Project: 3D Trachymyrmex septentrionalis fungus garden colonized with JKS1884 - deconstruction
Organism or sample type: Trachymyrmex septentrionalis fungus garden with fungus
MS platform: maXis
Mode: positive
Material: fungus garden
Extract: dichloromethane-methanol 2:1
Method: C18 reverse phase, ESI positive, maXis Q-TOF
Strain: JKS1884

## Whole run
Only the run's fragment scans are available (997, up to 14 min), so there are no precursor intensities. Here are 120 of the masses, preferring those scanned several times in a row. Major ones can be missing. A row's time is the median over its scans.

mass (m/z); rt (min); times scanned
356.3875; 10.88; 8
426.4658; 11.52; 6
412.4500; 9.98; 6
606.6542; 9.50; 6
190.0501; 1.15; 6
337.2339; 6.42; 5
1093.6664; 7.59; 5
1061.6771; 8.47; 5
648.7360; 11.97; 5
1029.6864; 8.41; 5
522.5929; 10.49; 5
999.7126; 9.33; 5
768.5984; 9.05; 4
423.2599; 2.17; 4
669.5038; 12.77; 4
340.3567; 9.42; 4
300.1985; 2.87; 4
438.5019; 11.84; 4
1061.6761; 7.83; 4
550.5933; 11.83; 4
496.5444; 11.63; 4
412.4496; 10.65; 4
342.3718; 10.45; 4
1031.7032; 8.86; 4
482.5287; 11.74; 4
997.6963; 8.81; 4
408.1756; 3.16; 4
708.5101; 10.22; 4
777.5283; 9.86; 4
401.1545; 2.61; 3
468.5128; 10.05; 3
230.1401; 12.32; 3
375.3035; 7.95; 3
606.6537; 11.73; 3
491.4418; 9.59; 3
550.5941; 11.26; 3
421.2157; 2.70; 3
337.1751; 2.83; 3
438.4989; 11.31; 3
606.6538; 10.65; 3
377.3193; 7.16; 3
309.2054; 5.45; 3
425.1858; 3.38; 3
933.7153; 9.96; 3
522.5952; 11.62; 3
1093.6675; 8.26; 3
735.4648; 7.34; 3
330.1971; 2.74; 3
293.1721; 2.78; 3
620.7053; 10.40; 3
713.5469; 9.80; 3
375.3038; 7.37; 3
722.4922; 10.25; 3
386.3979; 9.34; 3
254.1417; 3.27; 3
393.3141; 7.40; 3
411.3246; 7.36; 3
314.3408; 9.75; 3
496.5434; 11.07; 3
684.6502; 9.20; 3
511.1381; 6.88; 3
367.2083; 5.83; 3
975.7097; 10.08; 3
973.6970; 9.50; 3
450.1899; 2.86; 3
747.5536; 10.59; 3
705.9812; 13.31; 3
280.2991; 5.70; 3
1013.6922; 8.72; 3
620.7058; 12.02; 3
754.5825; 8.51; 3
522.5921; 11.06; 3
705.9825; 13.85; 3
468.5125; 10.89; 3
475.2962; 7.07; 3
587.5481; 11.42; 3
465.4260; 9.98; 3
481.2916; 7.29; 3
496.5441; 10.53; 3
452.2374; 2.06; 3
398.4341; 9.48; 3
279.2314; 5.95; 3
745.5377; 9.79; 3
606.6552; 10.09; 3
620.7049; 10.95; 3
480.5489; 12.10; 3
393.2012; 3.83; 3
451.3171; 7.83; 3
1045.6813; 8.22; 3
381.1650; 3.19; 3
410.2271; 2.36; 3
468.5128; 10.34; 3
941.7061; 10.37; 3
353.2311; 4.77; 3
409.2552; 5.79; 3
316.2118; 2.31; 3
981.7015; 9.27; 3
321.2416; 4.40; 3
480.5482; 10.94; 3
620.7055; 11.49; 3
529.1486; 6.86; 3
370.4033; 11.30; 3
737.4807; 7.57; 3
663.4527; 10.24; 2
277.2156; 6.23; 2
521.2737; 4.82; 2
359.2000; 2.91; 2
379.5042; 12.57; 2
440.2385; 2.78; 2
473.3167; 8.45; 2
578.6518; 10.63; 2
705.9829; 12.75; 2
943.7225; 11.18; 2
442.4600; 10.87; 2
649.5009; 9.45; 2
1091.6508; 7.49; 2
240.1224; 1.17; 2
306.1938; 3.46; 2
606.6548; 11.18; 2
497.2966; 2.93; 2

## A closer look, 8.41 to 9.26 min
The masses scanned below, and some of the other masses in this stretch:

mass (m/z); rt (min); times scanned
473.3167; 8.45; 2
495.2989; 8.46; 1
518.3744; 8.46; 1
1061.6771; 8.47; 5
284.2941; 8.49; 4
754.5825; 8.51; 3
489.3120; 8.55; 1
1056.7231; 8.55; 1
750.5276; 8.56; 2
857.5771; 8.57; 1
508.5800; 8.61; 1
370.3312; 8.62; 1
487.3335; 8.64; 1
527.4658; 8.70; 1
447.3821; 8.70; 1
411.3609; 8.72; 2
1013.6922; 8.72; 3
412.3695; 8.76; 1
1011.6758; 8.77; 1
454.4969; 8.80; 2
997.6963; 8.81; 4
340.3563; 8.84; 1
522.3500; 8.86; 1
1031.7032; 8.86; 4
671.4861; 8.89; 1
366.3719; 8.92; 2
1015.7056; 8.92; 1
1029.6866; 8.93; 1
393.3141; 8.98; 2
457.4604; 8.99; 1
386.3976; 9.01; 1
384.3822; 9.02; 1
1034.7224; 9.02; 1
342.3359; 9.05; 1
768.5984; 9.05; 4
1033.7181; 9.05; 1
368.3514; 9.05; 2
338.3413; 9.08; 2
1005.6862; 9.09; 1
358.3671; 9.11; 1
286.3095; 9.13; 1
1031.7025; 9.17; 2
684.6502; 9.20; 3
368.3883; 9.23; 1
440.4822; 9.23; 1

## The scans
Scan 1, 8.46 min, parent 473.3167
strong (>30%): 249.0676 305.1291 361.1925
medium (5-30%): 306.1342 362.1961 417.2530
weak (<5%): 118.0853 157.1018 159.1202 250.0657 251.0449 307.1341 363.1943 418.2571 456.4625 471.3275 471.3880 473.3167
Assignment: Likely formula C29H45O3P ([M+H]+, ion C29H46O3P+). Class: Benzene and substituted derivatives.
Possible structures for C29H45O3P [M+H]+ (probability):
- CC(C)(C)c1ccc(OP(C)(=O)Oc2ccc(C(C)(C)C)cc2C(C)(C)C)c(C(C)(C)C)c1, p=0.25
- bis(2,4-ditert-butylphenyl) methyl phosphite, COP(Oc1ccc(C(C)(C)C)cc1C(C)(C)C)Oc1ccc(C(C)(C)C)cc1C(C)(C)C, p=0.14
- Cc1cc(C(C)(C)C)c(OP(O)Oc2ccc(C(C)(C)C)cc2C(C)(C)C)c(C(C)(C)C)c1, p=0.11
- not listed, p=0.50
Peak assignments:
- 473.3167: C29H46O3P+ precursor
- 361.1925: C21H30O3P+
- 305.1291: C17H22O3P+
- 249.0676: C13H14O3P+

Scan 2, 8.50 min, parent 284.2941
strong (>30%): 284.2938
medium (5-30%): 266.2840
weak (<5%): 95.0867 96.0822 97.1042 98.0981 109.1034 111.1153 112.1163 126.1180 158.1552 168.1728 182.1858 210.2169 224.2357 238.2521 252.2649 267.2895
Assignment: Best ion formula, uncertain: C18H38NO+. This scan alone may not settle the call.
Peak assignments:
- 284.2938: C18H38NO+ precursor
- 266.2840: C18H36N+ (H2O lost)
- 238.2521: C16H32N+ (C2H6O lost)
- 158.1552: C9H20NO+
- 95.0867: C7H11+

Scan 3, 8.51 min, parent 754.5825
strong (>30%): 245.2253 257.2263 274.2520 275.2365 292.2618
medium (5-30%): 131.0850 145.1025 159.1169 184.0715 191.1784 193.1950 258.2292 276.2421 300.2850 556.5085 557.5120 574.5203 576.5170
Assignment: Likely formula C43H79NO9 ([M+H]+, ion C43H80NO9+).
Peak assignments:
- 576.5170: C40H66NO+
- 574.5203: C37H68NO3+
- 556.5085: C37H66NO2+
- 275.2365: C19H31O+
- 274.2520: C19H32N+
- 257.2263: C19H29+
- 193.1950: C14H25+
- 159.1169: C12H15+
- 145.1025: C11H13+
- 131.0850: C10H11+

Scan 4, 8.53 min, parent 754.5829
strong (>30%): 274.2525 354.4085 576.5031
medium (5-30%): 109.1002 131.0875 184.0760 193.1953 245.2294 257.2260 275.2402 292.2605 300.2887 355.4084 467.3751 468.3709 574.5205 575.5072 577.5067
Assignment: Likely the lipid HexCer 37:3;O3 (C43H79NO9, [M+H]+).
Peak assignments:
- 576.5031: C36H66NO4+
- 574.5205: C37H68NO3+
- 468.3709: C27H50NO5+
- 467.3751: C28H51O5+
- 354.4085: C24H52N+
- 300.2887: C18H38NO2+
- 274.2525: C19H32N+
- 257.2260: C19H29+
- 193.1953: C14H25+
- 184.0760: C12H10NO+

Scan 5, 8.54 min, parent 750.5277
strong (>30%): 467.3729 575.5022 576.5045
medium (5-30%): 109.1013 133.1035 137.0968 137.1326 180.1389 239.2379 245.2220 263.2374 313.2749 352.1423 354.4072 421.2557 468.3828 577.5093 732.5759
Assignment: Best ion formula, uncertain: C39H77NO10P+.
Peak assignments:
- 575.5022: C37H67O4+
- 468.3828: C24H55NO5P+
- 467.3729: C28H51O5+
- 313.2749: C19H37O3+
- 263.2374: C18H31O+
- 239.2379: C16H31O+
- 180.1389: C11H18NO+
- 137.1326: C10H17+
- 137.0968: C9H13O+
- 109.1013: C8H13+

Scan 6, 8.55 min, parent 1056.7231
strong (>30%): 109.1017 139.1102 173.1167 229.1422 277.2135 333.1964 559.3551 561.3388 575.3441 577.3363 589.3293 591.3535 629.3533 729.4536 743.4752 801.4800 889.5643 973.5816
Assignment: Fragments with one fitting formula: 109.1017 C8H13+.

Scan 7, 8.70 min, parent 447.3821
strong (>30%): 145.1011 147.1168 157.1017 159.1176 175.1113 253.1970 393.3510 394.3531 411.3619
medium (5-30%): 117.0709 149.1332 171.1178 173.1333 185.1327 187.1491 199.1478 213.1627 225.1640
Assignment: Likely formula C29H50O3 ([M+H]+, ion C29H51O3+).
Peak assignments:
- 411.3619: C29H47O+ (2 H2O lost)
- 393.3510: C29H45+ (3 H2O lost)
- 225.1640: C17H21+
- 199.1478: C15H19+
- 187.1491: C14H19+
- 185.1327: C14H17+
- 175.1113: C12H15O+
- 173.1333: C13H17+
- 171.1178: C13H15+
- 159.1176: C12H15+
- 157.1017: C12H13+
- 149.1332: C11H17+
- 147.1168: C11H15+
- 145.1011: C11H13+
- 117.0709: C9H9+

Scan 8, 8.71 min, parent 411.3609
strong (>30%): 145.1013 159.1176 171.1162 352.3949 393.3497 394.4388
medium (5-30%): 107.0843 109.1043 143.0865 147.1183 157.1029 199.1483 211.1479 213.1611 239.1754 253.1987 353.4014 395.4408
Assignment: Elutes with scan 7, and together they fit one molecule, C29H50O3, as [M+H]+ there and [M+H-2H2O]+ here. So this ion is probably C29H47O+.

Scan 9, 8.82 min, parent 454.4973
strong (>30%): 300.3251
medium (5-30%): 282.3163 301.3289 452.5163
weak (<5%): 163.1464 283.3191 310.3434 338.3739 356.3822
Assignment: Best ion formula, uncertain: C30H64NO+.
Peak assignments:
- 300.3251: C19H42NO+
- 282.3163: C19H40N+

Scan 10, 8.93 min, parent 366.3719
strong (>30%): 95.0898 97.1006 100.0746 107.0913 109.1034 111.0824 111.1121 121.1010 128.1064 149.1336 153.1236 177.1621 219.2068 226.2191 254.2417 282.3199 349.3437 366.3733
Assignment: Best ion formula, uncertain: C24H48NO+. Much of the strong signal is not assigned to this ion.

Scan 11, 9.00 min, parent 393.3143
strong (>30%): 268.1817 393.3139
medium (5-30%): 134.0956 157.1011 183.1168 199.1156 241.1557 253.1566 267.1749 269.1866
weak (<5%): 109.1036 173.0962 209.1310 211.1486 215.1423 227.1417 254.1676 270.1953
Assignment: Best ion formula, uncertain: C28H41O+. This scan alone may not settle the call.
Possible structures (probability):
- 1alpha,25-dihydroxyvitamin D2, C=C1C(=CC=C2CCCC3(C)C2CCC3C(C)C=CC(C)C(C)(C)O)CC(O)CC1O as [M+H-2H2O]+, p=0.16
- ergosta-7,9(11),22-trien-3beta,5beta,6beta-triol, CC(C)C(C)C=CC(C)C1CCC2C3=CC(O)C4(O)CC(O)CCC4(C)C3=CCC21C as [M+H-2H2O]+, p=0.05
- C=C(C=CC(C)C1CCC2C3=CC=C4CCCCC4(C)C3CCC21C)C(C)C=O as [M+H]+, p=0.04
- not listed, p=0.75
Peak assignments:
- 393.3139: C28H41O+ precursor
- 268.1817: C19H24O+•
- 267.1749: C19H23O+
- 215.1423: C15H19O+
- 211.1486: C16H19+
- 183.1168: C14H15+
- 157.1011: C12H13+

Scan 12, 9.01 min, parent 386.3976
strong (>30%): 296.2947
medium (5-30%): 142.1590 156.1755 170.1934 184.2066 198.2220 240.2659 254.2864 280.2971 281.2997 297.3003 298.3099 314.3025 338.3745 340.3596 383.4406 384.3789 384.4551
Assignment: Best ion formula, uncertain: C24H52NO2+. This scan alone may not settle the call. Much of the strong signal is not assigned to this ion.

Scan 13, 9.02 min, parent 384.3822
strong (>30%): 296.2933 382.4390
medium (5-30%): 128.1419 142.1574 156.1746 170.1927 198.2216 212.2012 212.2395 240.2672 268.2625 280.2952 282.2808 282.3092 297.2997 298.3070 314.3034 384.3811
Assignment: The ion is C24H50NO2+. This scan alone may not settle the call.

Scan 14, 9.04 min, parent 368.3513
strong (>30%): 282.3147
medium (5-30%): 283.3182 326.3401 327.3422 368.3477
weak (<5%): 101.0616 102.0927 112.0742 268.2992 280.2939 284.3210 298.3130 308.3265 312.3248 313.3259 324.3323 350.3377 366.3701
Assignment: Best ion formula, uncertain: C23H46NO2+. This scan alone may not settle the call.
Peak assignments:
- 282.3147: C19H40N+ (C4H6O2 lost)

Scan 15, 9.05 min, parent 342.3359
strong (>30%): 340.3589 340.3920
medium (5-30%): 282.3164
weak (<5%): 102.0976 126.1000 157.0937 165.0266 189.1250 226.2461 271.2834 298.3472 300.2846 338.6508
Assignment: Likely formula C21H43NO2 ([M+H]+, ion C21H44NO2+). Much of the strong signal is not assigned to this ion.

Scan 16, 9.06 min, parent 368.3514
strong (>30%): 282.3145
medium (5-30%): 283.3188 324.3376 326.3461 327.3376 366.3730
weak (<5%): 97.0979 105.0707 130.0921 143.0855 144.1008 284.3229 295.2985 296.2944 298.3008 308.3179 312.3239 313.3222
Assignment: Best ion formula, uncertain: C23H46NO2+. This scan alone may not settle the call.

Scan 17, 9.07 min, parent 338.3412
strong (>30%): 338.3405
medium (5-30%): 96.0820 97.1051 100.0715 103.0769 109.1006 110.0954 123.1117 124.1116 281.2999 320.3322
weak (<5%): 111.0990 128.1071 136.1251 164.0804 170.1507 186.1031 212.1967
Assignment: The ion is C22H44NO+. This scan alone may not settle the call.

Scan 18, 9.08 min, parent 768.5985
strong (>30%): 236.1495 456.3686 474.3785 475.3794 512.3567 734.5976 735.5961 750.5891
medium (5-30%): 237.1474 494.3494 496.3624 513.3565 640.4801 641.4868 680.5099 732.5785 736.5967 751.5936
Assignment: Precursor loses H2O to 750.5891, 2 H2O to 732.5785.

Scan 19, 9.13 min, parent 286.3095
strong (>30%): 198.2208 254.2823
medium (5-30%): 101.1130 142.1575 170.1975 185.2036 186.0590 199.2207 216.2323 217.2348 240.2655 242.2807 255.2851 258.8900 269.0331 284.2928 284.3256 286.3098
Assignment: Best ion formula, uncertain: C18H40NO+. This scan alone may not settle the call.

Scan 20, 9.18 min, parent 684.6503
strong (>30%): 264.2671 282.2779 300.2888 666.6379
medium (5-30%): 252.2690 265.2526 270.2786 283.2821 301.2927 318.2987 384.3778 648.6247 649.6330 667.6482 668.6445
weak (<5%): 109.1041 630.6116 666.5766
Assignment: Best ion formula, uncertain: C42H86NO5+. This scan alone may not settle the call.

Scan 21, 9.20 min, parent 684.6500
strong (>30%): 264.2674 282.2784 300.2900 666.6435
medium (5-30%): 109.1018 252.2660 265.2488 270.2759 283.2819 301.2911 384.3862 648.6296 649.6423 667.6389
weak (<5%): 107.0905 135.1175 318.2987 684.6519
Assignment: A weak lead: Cer 42:0;O4, C42H85NO5, [M+H]+.
Peak assignments:
- 684.6519: C42H86NO5+ precursor
- 666.6435: C42H84NO4+ (H2O lost)
- 648.6296: C42H82NO3+ (2 H2O lost)
- 384.3862: C24H50NO2+
- 300.2900: C18H38NO2+
- 282.2784: C18H36NO+
- 135.1175: C10H15+
- 109.1018: C8H13+

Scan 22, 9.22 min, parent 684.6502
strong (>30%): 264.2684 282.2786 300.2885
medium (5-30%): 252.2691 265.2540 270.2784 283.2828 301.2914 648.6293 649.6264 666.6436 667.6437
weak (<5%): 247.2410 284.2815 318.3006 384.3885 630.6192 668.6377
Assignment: A weak lead: Cer 42:0;O4, C42H85NO5, [M+H]+.
Peak assignments:
- 666.6436: C42H84NO4+ (H2O lost)
- 648.6293: C42H82NO3+ (2 H2O lost)
- 630.6192: C42H80NO2+ (3 H2O lost)
- 318.3006: C18H40NO3+
- 282.2786: C18H36NO+
- 270.2784: C17H36NO+
- 265.2540: C18H33O+
- 264.2684: C18H34N+
- 252.2691: C17H34N+

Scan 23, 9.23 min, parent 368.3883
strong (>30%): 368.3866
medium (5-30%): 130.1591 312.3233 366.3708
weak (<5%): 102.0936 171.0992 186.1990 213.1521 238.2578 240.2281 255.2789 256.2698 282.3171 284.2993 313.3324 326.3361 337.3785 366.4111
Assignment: Fragments with one fitting formula: 130.1591 C8H20N+.

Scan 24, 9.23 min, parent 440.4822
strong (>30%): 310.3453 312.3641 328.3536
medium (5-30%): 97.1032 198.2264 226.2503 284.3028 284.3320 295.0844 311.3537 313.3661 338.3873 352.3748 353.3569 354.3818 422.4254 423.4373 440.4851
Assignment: Best ion formula, uncertain: C29H62NO+.

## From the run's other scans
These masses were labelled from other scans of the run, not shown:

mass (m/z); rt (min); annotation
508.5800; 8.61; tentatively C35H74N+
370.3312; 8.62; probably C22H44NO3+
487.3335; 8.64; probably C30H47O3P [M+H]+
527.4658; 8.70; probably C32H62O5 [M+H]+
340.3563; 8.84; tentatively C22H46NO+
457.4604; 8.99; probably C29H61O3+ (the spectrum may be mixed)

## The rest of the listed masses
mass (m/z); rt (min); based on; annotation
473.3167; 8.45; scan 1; probably C29H45O3P [M+H]+
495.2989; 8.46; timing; probably [M+Na]+ of the molecule that gives 473.3167 (C29H45O3P)
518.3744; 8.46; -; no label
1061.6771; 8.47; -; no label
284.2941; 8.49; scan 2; tentatively C18H38NO+
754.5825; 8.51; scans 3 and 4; likely HexCer 37:3;O3, C43H79NO9 [M+H]+
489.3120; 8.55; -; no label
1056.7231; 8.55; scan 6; no label
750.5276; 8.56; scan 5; tentatively C39H77NO10P+
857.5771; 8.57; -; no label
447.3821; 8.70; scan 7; probably C29H50O3 [M+H]+
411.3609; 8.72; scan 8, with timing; probably [M+H-2H2O]+ of the molecule that gives 447.3821 (C29H50O3)
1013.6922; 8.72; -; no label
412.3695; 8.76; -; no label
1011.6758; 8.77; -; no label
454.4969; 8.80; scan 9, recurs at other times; tentatively C30H64NO+ (perhaps background, or a peak's tail)
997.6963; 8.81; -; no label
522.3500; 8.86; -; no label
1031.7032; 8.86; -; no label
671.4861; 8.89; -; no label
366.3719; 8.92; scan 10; tentatively C24H48NO+ (the spectrum may be mixed)
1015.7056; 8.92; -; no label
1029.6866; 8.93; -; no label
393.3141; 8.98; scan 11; tentatively C28H41O+
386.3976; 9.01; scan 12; tentatively C24H52NO2+ (the spectrum may be mixed)
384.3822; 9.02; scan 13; probably C24H50NO2+
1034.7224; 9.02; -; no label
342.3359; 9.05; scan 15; probably C21H43NO2 [M+H]+ (the spectrum may be mixed)
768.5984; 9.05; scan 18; no label
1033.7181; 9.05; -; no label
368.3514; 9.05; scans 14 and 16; tentatively C23H46NO2+
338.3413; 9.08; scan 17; probably C22H44NO+
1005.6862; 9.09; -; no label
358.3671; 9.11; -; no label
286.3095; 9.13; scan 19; tentatively C18H40NO+
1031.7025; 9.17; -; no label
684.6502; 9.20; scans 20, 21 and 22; tentatively Cer 42:0;O4, C42H85NO5 [M+H]+
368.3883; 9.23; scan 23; no label
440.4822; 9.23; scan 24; tentatively C29H62NO+

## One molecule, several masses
- At 8.45 min, 2 masses probably come from one molecule, C29H45O3P: 473.3167 [M+H]+ and 495.2989 [M+Na]+.
- At 8.70 min, 2 masses probably come from one molecule, C29H50O3: 447.3821 [M+H]+ and 411.3609 [M+H-2H2O]+.